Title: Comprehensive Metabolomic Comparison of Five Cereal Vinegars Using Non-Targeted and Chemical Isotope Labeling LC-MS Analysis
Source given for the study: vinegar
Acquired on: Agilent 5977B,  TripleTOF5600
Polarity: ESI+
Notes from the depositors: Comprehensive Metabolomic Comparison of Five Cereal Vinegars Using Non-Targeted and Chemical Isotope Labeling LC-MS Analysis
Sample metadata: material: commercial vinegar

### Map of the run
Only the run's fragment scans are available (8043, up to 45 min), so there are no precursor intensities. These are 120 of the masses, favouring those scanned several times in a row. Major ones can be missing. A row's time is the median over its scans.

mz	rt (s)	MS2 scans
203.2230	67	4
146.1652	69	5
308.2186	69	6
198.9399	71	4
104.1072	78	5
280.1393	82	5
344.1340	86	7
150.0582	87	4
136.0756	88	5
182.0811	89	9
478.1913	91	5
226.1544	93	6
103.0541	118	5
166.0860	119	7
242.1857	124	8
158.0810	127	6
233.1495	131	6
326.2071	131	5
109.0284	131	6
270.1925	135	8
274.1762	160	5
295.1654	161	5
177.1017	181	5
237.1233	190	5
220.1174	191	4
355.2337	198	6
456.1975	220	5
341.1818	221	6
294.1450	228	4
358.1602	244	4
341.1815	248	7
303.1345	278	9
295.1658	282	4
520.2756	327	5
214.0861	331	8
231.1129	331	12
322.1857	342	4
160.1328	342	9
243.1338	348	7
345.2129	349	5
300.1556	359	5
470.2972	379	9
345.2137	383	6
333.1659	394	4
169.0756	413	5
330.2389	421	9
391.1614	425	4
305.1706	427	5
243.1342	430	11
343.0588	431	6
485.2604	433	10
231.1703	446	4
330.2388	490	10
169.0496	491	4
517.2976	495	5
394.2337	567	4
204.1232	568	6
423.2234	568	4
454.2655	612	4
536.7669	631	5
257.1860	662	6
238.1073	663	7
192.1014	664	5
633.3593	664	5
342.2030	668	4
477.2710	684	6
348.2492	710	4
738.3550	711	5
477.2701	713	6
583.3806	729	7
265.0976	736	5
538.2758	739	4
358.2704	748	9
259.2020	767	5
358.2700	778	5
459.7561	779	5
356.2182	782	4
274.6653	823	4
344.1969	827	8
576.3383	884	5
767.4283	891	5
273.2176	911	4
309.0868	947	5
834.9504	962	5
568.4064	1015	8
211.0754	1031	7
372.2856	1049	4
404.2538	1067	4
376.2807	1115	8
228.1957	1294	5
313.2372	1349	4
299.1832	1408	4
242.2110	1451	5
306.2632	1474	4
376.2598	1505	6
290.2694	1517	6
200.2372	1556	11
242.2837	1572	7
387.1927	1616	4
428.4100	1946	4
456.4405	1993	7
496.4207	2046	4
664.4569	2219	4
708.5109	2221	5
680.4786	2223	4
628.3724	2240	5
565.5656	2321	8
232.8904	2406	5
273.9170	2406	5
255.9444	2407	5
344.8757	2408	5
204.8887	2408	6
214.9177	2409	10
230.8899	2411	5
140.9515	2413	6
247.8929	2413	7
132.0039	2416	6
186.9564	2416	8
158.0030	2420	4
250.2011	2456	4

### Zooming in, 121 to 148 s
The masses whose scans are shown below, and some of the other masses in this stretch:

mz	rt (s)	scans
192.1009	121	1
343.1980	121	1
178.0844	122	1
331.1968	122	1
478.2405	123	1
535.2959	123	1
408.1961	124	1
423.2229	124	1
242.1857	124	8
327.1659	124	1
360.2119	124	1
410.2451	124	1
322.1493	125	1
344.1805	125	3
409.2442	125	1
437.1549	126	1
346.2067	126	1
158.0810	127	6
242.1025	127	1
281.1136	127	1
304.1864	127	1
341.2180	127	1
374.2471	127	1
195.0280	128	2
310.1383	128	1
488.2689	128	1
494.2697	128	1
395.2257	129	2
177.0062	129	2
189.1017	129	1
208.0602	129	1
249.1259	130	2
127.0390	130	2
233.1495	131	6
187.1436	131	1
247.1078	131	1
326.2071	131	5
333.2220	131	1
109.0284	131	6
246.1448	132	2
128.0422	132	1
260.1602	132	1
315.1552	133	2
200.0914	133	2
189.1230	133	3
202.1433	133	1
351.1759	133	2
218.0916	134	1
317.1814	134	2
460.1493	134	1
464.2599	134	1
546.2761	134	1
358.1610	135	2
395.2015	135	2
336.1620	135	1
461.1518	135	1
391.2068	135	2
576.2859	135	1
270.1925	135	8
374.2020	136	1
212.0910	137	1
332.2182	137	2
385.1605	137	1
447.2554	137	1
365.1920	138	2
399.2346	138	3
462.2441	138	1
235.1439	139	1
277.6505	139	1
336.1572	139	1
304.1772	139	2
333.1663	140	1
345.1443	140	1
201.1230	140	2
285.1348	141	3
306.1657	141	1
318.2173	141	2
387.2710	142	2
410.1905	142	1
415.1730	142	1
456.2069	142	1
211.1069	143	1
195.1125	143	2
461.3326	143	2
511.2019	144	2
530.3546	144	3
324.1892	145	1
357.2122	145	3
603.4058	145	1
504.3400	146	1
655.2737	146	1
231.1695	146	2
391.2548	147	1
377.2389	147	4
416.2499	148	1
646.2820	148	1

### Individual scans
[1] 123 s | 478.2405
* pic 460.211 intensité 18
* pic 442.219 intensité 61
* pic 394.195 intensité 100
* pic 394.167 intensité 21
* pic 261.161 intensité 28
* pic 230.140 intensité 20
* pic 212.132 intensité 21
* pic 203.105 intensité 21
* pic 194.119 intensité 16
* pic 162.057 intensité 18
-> Precursor loses 2 H2O to 442.219.

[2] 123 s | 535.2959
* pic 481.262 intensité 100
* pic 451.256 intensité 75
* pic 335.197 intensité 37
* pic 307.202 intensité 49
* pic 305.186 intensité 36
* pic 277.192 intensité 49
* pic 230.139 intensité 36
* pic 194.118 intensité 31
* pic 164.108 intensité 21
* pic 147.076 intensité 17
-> Low-mass fragments fit 147.076 C5H11N2O3+.

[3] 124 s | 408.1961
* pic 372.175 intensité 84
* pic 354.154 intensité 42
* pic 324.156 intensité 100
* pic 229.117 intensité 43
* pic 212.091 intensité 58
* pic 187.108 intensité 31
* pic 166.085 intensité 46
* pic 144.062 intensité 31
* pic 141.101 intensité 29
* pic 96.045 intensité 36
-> Precursor loses 2 H2O to 372.175. Low-mass fragments fit 96.045 C5H6NO+.

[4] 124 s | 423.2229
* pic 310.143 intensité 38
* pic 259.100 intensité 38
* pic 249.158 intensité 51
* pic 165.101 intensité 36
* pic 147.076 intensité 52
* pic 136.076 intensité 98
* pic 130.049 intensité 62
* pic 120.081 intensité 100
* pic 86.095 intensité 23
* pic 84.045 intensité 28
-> Low-mass fragments fit 147.076 C5H11N2O3+, 136.076 C8H10NO+, 130.049 C5H8NO3+, 120.081 C8H10N+, 84.045 C4H6NO+. Possible markers: 136.076 (tyrosine immonium), 120.081 (phenylalanine immonium), 84.045 (glutamate or glutamine fragment). Tentative formulas, best first: C20H31N4O6+ 0.09.

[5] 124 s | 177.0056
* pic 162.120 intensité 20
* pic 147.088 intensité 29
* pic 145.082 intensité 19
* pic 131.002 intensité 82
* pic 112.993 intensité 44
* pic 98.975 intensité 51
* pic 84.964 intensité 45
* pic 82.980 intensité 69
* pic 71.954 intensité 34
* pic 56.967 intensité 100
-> Probably not a sample metabolite as such: calcium adduct ion, CaC4H9O5+. Estimated probability 0.88.

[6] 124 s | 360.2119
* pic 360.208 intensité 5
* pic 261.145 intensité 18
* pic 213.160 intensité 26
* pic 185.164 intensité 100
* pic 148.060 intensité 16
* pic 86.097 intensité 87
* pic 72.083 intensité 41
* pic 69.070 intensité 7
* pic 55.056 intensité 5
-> Likely formula C16H29N3O6 ([M+H]+, ion C16H30N3O6+). Estimated probability 0.97.
Structure candidates for C16H29N3O6 [M+H]+, most likely first: 0.48 Ile-Val-Glu, CCC(C)C(N)C(=O)NC(C(=O)NC(CCC(=O)O)C(=O)O)C(C)C; 0.06 Leu-Val-Glu, CC(C)CC(N)C(=O)NC(C(=O)NC(CCC(=O)O)C(=O)O)C(C)C; 0.04 Val-Ile-Glu, CCC(C)C(NC(=O)C(N)C(C)C)C(=O)NC(CCC(=O)O)C(=O)O; 0.42 something else
Annotated peaks: 261.145: C11H21N2O5+ (loss of C5H9NO); 213.160: C11H21N2O2+; 148.060: C5H10NO4+; 86.097: C5H12N+; 69.070: C5H9+

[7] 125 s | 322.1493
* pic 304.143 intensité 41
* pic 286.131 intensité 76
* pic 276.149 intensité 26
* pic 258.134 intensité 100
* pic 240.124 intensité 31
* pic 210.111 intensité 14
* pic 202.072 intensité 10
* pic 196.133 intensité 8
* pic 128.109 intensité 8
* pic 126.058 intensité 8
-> Precursor loses CH2O2 + H2O to 258.134.

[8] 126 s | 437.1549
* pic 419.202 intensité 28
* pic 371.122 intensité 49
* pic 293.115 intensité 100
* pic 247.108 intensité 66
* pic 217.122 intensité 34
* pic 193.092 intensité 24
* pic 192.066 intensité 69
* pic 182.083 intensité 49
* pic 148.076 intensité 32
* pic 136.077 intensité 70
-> Tentative composition C20H25N2O9+. Estimated probability 0.50.
Annotated peaks: 371.122: C16H21NO9+•; 293.115: C14H17N2O5+; 247.108: C13H15N2O3+; 217.122: C14H17O2+; 192.066: C10H10NO3+; 148.076: C9H10NO+; 136.077: C8H10NO+

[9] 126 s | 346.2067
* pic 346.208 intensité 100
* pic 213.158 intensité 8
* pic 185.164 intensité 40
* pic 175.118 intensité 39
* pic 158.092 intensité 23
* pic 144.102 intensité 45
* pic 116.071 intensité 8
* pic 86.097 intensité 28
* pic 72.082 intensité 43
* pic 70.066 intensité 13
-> Low-mass fragments fit 158.092 C6H12N3O2+, 144.102 C7H14NO2+, 116.071 C5H10NO2+, 86.097 C5H12N+. Possible markers: 86.097 (leucine or isoleucine immonium).

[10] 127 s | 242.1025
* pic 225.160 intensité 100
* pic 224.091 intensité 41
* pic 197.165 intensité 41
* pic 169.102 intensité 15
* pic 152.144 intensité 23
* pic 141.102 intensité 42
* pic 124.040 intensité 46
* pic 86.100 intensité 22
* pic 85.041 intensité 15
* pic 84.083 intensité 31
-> Tentative composition C11H16NO5+. Some main peaks are unassigned, so the spectrum may be mixed.

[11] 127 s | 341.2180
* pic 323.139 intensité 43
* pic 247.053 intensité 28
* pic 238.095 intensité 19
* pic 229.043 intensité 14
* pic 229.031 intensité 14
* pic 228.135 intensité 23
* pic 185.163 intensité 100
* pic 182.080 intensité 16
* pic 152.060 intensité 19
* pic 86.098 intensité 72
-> Tentative composition C16H29N4O4+. This scan alone may not settle the call.

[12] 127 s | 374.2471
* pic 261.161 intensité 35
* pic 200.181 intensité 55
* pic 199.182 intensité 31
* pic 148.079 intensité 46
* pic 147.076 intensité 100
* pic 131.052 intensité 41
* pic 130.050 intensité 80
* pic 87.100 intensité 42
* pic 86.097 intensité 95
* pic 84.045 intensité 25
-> Low-mass fragments fit 147.076 C5H11N2O3+, 130.050 C5H8NO3+, 86.097 C5H12N+, 84.045 C4H6NO+. Possible markers: 86.097 (leucine or isoleucine immonium), 84.045 (glutamate or glutamine fragment). Tentative formulas, best first: C18H36N3O3S+ 0.25.

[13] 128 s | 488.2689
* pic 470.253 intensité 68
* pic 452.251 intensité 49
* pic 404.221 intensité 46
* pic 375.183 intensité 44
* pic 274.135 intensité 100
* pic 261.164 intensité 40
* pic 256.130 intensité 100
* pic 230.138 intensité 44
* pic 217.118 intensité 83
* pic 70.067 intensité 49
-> Not annotated.

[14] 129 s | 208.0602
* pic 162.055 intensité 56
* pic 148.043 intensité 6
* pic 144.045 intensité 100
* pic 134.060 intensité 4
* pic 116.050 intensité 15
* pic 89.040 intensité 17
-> Likely formula C10H9NO4 ([M+H]+, ion C10H10NO4+). Estimated probability 0.96. Class: Indoles and derivatives.
Structure candidates for C10H9NO4 [M+H]+, most likely first: 0.14 2-(7-hydroxy-2-oxo-1,3-dihydroindol-3-yl)acetic acid, O=C(O)CC1C(=O)Nc2c(O)cccc21; 0.05 2-(6-hydroxy-2-oxo-1,3-dihydroindol-3-yl)acetic acid, O=C(O)CC1C(=O)Nc2cc(O)ccc21; 0.03 2-(5-hydroxy-2-oxo-1,3-dihydroindol-3-yl)acetic acid, O=C(O)CC1C(=O)Nc2ccc(O)cc21 (in silico); 0.78 something else
Annotated peaks: 162.055: C9H8NO2+ (loss of CH2O2); 144.045: C9H6NO+ (loss of CH2O2 + H2O); 134.060: C8H8NO+ (loss of C2H2O3); 116.050: C8H6N+ (loss of C2H4O4)

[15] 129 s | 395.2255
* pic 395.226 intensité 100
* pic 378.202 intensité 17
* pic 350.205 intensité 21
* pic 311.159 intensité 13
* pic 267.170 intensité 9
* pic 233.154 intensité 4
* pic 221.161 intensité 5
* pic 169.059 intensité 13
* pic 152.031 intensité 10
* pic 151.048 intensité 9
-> Likely formula C17H32N4O5 ([M+Na]+, ion C17H32N4NaO5+). Estimated probability 0.89.
Annotated peaks: 395.226: precursor; 378.202: C17H29N3NaO5+ (loss of NH3); 350.205: C16H29N3NaO4+ (loss of CH3NO); 311.159: C13H24N2NaO5+ (loss of C4H8N2); 267.170: C14H23N2O3+; 233.154: C15H21O2+; 221.161: C8H21N4O3+; 169.059: C5H10N2NaO3+; 151.048: C5H8N2NaO2+

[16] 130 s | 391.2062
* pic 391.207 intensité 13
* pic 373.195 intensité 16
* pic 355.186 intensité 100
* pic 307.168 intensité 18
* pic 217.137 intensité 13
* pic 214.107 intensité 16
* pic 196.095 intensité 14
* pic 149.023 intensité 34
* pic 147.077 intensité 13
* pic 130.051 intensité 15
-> Likely formula C17H30N2O8 ([M+H]+, ion C17H31N2O8+). Estimated probability 0.89. Class: Carboxylic acids and derivatives. This scan alone may not settle the call.
Structure candidates for C17H30N2O8 [M+H]+, most likely first: 0.12 CC(C)CC(NCC(=O)C(O)C(O)C(O)CO)C(=O)N1CCCC1C(=O)O (in silico); 0.88 something else
Annotated peaks: 391.207: precursor; 355.186: C17H27N2O6+ (loss of 2 H2O); 214.107: C10H16NO4+; 149.023: C8H5O3+; 147.077: C5H11N2O3+

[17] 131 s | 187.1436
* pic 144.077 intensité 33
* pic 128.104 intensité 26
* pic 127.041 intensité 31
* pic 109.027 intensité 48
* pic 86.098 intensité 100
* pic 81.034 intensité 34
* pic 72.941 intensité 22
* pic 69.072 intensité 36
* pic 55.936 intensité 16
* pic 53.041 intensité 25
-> Tentative composition C9H19N2O2+. Some main peaks are unassigned, so the spectrum may be mixed.

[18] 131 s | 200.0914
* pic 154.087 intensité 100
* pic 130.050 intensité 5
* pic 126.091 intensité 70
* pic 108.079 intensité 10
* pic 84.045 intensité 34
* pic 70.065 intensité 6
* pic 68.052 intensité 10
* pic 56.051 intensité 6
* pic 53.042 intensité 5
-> Composition C9H14NO4+; not identified further. Estimated probability 0.99. Class: Carboxylic acids and derivatives.
Annotated peaks: 154.087: C8H12NO2+ (loss of CH2O2); 130.050: C5H8NO3+ (loss of C4H6O); 126.091: C7H12NO+ (loss of C2H2O3); 84.045: C4H6NO+; 70.065: C4H8N+

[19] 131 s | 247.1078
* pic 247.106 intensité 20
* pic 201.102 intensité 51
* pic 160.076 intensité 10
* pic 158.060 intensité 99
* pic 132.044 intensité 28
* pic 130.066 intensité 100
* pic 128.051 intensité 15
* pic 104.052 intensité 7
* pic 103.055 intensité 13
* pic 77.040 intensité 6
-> Likely formula C13H14N2O3 ([M+H]+, ion C13H15N2O3+). Estimated probability 0.94. Class: Carboxylic acids and derivatives.
Structure candidates for C13H14N2O3 [M+H]+, most likely first: 0.10 CC1NC(C(=O)O)CC12C(=O)Nc1ccccc12 (in silico); 0.03 CC1NC(C)C2(OC1=O)C(=O)Nc1ccccc12 (in silico); 0.87 something else
Annotated peaks: 247.106: precursor; 201.102: C12H13N2O+ (loss of CH2O2); 160.076: C10H10NO+ (loss of C3H5NO2); 158.060: C10H8NO+ (loss of C3H7NO2); 132.044: C8H6NO+; 130.066: C9H8N+; 128.051: C9H6N+; 103.055: C8H7+

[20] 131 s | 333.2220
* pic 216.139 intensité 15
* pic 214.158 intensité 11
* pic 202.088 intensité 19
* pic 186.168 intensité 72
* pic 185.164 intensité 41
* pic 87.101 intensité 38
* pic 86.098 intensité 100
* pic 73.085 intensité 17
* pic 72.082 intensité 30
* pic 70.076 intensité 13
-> Unknown.

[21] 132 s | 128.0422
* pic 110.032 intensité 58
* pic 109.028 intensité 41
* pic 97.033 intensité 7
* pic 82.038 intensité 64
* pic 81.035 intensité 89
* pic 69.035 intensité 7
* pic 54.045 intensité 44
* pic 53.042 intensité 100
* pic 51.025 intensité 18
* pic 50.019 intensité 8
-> Composition C6H7O3+; not identified further. What was isolated is the M+1 isotope of that ion.

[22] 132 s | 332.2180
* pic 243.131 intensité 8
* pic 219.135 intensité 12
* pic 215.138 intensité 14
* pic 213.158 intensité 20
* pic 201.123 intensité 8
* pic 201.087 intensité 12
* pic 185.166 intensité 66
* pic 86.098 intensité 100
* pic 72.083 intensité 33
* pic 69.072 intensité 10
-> Likely formula C15H29N3O5 ([M+H]+, ion C15H30N3O5+). This scan alone may not settle the call. Estimated probability 0.91.
Structure candidates for C15H29N3O5 [M+H]+, most likely first: 0.08 Ile-Ile-Ser, CCC(C)C(N)C(=O)NC(C(=O)NC(CO)C(=O)O)C(C)CC; 0.07 Ile-Leu-Ser, CCC(C)C(N)C(=O)NC(CC(C)C)C(=O)NC(CO)C(=O)O; 0.06 Leu-Ile-Ser, CCC(C)C(NC(=O)C(N)CC(C)C)C(=O)NC(CO)C(=O)O; 0.05 Leu-Leu-Ser, CC(C)CC(N)C(=O)NC(CC(C)C)C(=O)NC(CO)C(=O)O; 0.74 something else
Annotated peaks: 219.135: C9H19N2O4+; 201.123: C9H17N2O3+; 201.087: C8H13N2O4+; 185.166: C10H21N2O+; 86.098: C5H12N+

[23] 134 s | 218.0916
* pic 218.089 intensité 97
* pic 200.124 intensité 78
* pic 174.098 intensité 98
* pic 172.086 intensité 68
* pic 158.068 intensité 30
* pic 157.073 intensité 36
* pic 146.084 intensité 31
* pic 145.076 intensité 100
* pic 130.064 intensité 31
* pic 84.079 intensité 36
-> Precursor loses CH2O2 to 172.086. Low-mass fragments fit 145.076 C9H9N2+.

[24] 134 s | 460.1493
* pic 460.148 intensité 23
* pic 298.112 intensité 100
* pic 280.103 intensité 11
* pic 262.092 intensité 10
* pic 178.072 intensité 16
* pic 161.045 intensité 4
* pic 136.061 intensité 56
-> Likely formula C17H25N5O8S ([M+H]+, ion C17H26N5O8S+). Estimated probability 0.93.
Structure candidates for C17H25N5O8S [M+H]+, most likely first: 0.20 CSCC1OC(n2cnc3c(NCC(=O)C(O)C(O)C(O)CO)ncnc32)C(O)C1O (in silico); 0.80 something else
Annotated peaks: 460.148: precursor; 262.092: C10H16NO7+; 161.045: C6H9O5+; 136.061: C4H10NO4+

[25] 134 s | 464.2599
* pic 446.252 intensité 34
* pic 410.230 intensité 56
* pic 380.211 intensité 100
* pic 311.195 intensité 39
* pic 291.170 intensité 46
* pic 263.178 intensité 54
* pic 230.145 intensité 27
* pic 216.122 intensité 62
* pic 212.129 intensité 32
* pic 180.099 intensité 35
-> Precursor loses H2O to 446.252, 3 H2O to 410.230.

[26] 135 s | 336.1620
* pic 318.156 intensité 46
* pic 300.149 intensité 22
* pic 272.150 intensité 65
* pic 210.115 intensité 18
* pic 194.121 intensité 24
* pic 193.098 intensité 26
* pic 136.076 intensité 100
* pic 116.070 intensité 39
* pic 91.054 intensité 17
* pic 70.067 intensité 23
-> Low-mass fragments fit 136.076 C8H10NO+, 116.070 C5H10NO2+, 91.054 C7H7+. Possible markers: 136.076 (tyrosine immonium), 91.054 (benzyl or tropylium).

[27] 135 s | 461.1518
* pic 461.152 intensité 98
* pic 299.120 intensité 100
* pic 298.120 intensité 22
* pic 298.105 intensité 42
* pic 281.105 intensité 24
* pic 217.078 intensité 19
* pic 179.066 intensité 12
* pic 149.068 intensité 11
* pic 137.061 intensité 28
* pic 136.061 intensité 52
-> Likely formula C17H25N5O8S ([M+H]+, ion C17H26N5O8S+). What was isolated is the M+1 isotope of that ion. Estimated probability 0.83.

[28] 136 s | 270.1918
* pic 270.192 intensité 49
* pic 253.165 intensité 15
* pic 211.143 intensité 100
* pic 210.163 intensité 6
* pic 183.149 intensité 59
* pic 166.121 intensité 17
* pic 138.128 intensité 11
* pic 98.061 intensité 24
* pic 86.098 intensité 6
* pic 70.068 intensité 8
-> Likely formula C12H23N5O2 ([M+H]+, ion C12H24N5O2+). Estimated probability 0.98. Class: Carboxylic acids and derivatives.
Structure candidates for C12H23N5O2 [M+H]+, most likely first: 0.44 cyclo(L-Leu-Arg), CC(C)CC1NC(=O)C(CCCNC(=N)N)NC1=O; 0.07 CCC(C)C1NC(=O)C(CCCNC(=N)N)NC1=O (in silico); 0.49 something else
Annotated peaks: 270.192: precursor; 211.143: C9H17N5O+•; 183.149: C10H19N2O+ (loss of C2H5N3O); 166.121: C8H14N4+•; 138.128: C9H16N+; 98.061: C5H8NO+

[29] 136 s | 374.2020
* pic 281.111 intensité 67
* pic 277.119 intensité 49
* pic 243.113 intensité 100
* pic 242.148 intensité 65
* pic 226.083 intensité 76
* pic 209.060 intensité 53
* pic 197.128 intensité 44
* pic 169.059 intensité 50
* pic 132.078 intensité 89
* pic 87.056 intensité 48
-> Likely formula C15H27N5O6 ([M+H]+, ion C15H28N5O6+). Estimated probability 0.93.
Structure candidates for C15H27N5O6 [M+H]+, most likely first: 0.19 Asn-Gln-Ile, CCC(C)C(NC(=O)C(CCC(N)=O)NC(=O)C(N)CC(N)=O)C(=O)O; 0.11 Asn-Gln-Leu, CC(C)CC(NC(=O)C(CCC(N)=O)NC(=O)C(N)CC(N)=O)C(=O)O; 0.70 something else
Annotated peaks: 277.119: C14H17N2O4+; 243.113: C14H15N2O2+; 226.083: C9H12N3O4+; 197.128: C10H17N2O2+; 87.056: C3H7N2O+

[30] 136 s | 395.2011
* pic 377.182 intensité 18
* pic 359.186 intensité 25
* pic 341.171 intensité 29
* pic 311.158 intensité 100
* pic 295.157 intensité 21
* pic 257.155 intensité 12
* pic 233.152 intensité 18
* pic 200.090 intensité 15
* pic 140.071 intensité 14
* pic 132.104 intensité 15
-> Likely formula C16H30N2O9 ([M+H]+, ion C16H31N2O9+). Estimated probability 0.82. Class: Carboxylic acids and derivatives.
Annotated peaks: 341.171: C16H25N2O6+ (loss of 3 H2O); 140.071: C7H10NO2+

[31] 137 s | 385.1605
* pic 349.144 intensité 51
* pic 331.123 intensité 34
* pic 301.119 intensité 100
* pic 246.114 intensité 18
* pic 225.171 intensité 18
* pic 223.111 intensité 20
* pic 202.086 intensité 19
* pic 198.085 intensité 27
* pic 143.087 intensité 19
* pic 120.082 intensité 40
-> Likely formula C17H24N2O8 ([M+H]+, ion C17H25N2O8+). Estimated probability 0.92.
Structure candidates for C17H24N2O8 [M+H]+, most likely first: 0.07 O=C(O)CNC(=O)C(Cc1ccccc1)NCC(=O)C(O)C(O)C(O)CO (in silico); 0.03 O=C(O)CNC(=O)C(Cc1ccccc1)NCC1(O)OC(CO)C(O)C1O (in silico); 0.90 something else
Annotated peaks: 301.119: C16H17N2O4+; 246.114: C14H16NO3+; 223.111: C16H15O+; 202.086: C12H12NO2+; 120.082: C8H10N+

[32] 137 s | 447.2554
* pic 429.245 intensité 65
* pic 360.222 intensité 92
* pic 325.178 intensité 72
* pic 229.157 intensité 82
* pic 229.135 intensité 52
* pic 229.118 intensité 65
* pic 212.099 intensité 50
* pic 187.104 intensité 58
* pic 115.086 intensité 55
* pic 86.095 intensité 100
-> Precursor loses H2O to 429.245. Low-mass fragments fit 115.086 C5H11N2O+.

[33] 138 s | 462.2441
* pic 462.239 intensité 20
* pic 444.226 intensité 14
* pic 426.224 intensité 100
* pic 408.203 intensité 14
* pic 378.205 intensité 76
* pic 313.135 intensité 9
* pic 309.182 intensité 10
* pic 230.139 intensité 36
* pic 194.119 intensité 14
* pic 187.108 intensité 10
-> Precursor loses 2 H2O to 426.224.

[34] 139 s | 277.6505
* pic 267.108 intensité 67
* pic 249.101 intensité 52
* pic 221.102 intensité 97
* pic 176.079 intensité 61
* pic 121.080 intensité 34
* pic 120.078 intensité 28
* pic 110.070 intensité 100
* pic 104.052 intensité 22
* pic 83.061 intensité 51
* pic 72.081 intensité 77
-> Low-mass fragments fit 72.081 C4H10N+.

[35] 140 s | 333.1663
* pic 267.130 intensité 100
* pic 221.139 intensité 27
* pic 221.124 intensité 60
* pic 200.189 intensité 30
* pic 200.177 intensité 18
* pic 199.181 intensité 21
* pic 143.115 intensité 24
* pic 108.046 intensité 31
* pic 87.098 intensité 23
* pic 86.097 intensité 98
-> Tentative composition C14H25N2O7+. This ion alone may not settle the call.

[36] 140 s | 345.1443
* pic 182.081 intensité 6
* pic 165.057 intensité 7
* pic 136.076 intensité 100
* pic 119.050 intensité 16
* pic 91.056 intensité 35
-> [M+H]+ of Tyr-Tyr (C18H20N2O5); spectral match. NC(Cc1ccc(O)cc1)C(=O)NC(Cc1ccc(O)cc1)C(=O)O.
Annotated peaks: 182.081: C9H12NO3+ from *NC(Cc1ccc(O)cc1)C(=O)O; 136.076: C8H10NO+ tyrosine immonium; 119.050: C8H7O+

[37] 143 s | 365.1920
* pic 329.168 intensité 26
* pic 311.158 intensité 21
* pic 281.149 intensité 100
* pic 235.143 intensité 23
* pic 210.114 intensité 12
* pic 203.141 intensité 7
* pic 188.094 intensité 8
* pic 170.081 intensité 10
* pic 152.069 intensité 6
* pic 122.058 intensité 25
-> Likely formula C15H28N2O8 ([M+H]+, ion C15H29N2O8+). Estimated probability 0.95. Class: Carboxylic acids and derivatives.
Annotated peaks: 281.149: C14H21N2O4+; 235.143: C13H19N2O2+; 170.081: C8H12NO3+

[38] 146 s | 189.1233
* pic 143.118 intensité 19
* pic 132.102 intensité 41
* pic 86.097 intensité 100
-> Likely formula C8H16N2O3 ([M+H]+, ion C8H17N2O3+). Estimated probability 0.98.
Structure candidates for C8H16N2O3 [M+H]+, most likely first: 0.16 Gly-Ile, CCC(C)C(NC(=O)CN)C(=O)O; 0.12 Gly-Leu, CC(C)CC(NC(=O)CN)C(=O)O; 0.72 something else
Annotated peaks: 143.118: C7H15N2O+ (loss of CH2O2); 132.102: C6H14NO2+ (loss of C2H3NO); 86.097: C5H12N+

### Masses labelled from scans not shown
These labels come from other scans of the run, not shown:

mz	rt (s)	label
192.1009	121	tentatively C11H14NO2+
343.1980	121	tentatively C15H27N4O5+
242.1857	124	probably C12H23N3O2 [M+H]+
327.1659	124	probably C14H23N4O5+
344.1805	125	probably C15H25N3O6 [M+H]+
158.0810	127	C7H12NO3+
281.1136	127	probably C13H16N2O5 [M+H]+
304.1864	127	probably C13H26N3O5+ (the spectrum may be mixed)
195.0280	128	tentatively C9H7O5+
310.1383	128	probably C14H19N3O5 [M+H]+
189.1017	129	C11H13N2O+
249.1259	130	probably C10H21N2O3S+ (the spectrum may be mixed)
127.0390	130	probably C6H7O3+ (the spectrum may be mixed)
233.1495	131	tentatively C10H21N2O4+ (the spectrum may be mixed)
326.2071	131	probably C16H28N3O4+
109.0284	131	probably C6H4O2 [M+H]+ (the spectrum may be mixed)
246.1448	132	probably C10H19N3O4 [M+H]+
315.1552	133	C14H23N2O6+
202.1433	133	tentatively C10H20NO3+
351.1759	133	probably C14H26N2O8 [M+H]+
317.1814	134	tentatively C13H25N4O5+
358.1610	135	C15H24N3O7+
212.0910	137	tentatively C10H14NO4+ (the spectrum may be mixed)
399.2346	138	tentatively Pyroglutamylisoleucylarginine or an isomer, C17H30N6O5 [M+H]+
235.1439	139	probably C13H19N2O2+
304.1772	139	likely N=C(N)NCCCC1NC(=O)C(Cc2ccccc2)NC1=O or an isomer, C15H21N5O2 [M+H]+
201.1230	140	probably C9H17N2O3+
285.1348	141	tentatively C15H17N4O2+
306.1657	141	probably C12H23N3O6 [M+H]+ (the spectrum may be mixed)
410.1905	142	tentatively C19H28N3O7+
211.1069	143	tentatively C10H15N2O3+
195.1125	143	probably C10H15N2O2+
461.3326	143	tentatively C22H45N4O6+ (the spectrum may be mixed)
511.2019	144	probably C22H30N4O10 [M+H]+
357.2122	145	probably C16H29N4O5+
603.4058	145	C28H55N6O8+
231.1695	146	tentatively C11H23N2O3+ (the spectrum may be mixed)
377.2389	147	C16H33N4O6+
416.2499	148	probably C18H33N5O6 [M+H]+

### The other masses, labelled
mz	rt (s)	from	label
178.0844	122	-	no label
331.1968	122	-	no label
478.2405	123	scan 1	no label
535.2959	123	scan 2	no label
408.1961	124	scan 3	no label
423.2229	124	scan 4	no label
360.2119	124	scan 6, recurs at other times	probably C16H29N3O6 [M+H]+ (perhaps background, or a peak's tail)
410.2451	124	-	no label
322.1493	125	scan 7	no label
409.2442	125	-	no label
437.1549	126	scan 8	tentatively C20H25N2O9+
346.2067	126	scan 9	no label
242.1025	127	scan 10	tentatively C11H16NO5+ (the spectrum may be mixed)
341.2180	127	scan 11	tentatively C16H29N4O4+
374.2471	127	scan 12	no label
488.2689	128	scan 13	no label
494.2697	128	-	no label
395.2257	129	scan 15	probably C17H32N4O5 [M+Na]+
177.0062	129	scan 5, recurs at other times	probably a calcium adduct ion (perhaps background, or a peak's tail)
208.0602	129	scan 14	probably C10H9NO4 [M+H]+
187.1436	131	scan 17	tentatively C9H19N2O2+ (the spectrum may be mixed)
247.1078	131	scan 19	probably C13H14N2O3 [M+H]+
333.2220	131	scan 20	no label
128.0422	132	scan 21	perhaps an isotope peak of C6H7O3+
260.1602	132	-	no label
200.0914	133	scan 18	C9H14NO4+
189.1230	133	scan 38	probably C8H16N2O3 [M+H]+
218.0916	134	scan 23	no label
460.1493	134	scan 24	probably C17H25N5O8S [M+H]+
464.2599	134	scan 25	no label
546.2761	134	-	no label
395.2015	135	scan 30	probably C16H30N2O9 [M+H]+
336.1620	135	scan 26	no label
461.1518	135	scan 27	perhaps an isotope peak of C17H26N5O8S+
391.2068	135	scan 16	probably C17H30N2O8 [M+H]+
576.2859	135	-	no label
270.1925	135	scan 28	probably C12H23N5O2 [M+H]+
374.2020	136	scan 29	probably C15H27N5O6 [M+H]+
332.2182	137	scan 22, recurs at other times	probably C15H29N3O5 [M+H]+ (perhaps background, or a peak's tail)
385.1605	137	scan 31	probably C17H24N2O8 [M+H]+
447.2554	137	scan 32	no label
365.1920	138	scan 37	probably C15H28N2O8 [M+H]+
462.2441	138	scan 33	no label
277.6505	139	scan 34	no label
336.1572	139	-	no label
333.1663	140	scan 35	tentatively C14H25N2O7+
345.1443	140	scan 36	putatively Tyr-Tyr, C18H20N2O5 [M+H]+
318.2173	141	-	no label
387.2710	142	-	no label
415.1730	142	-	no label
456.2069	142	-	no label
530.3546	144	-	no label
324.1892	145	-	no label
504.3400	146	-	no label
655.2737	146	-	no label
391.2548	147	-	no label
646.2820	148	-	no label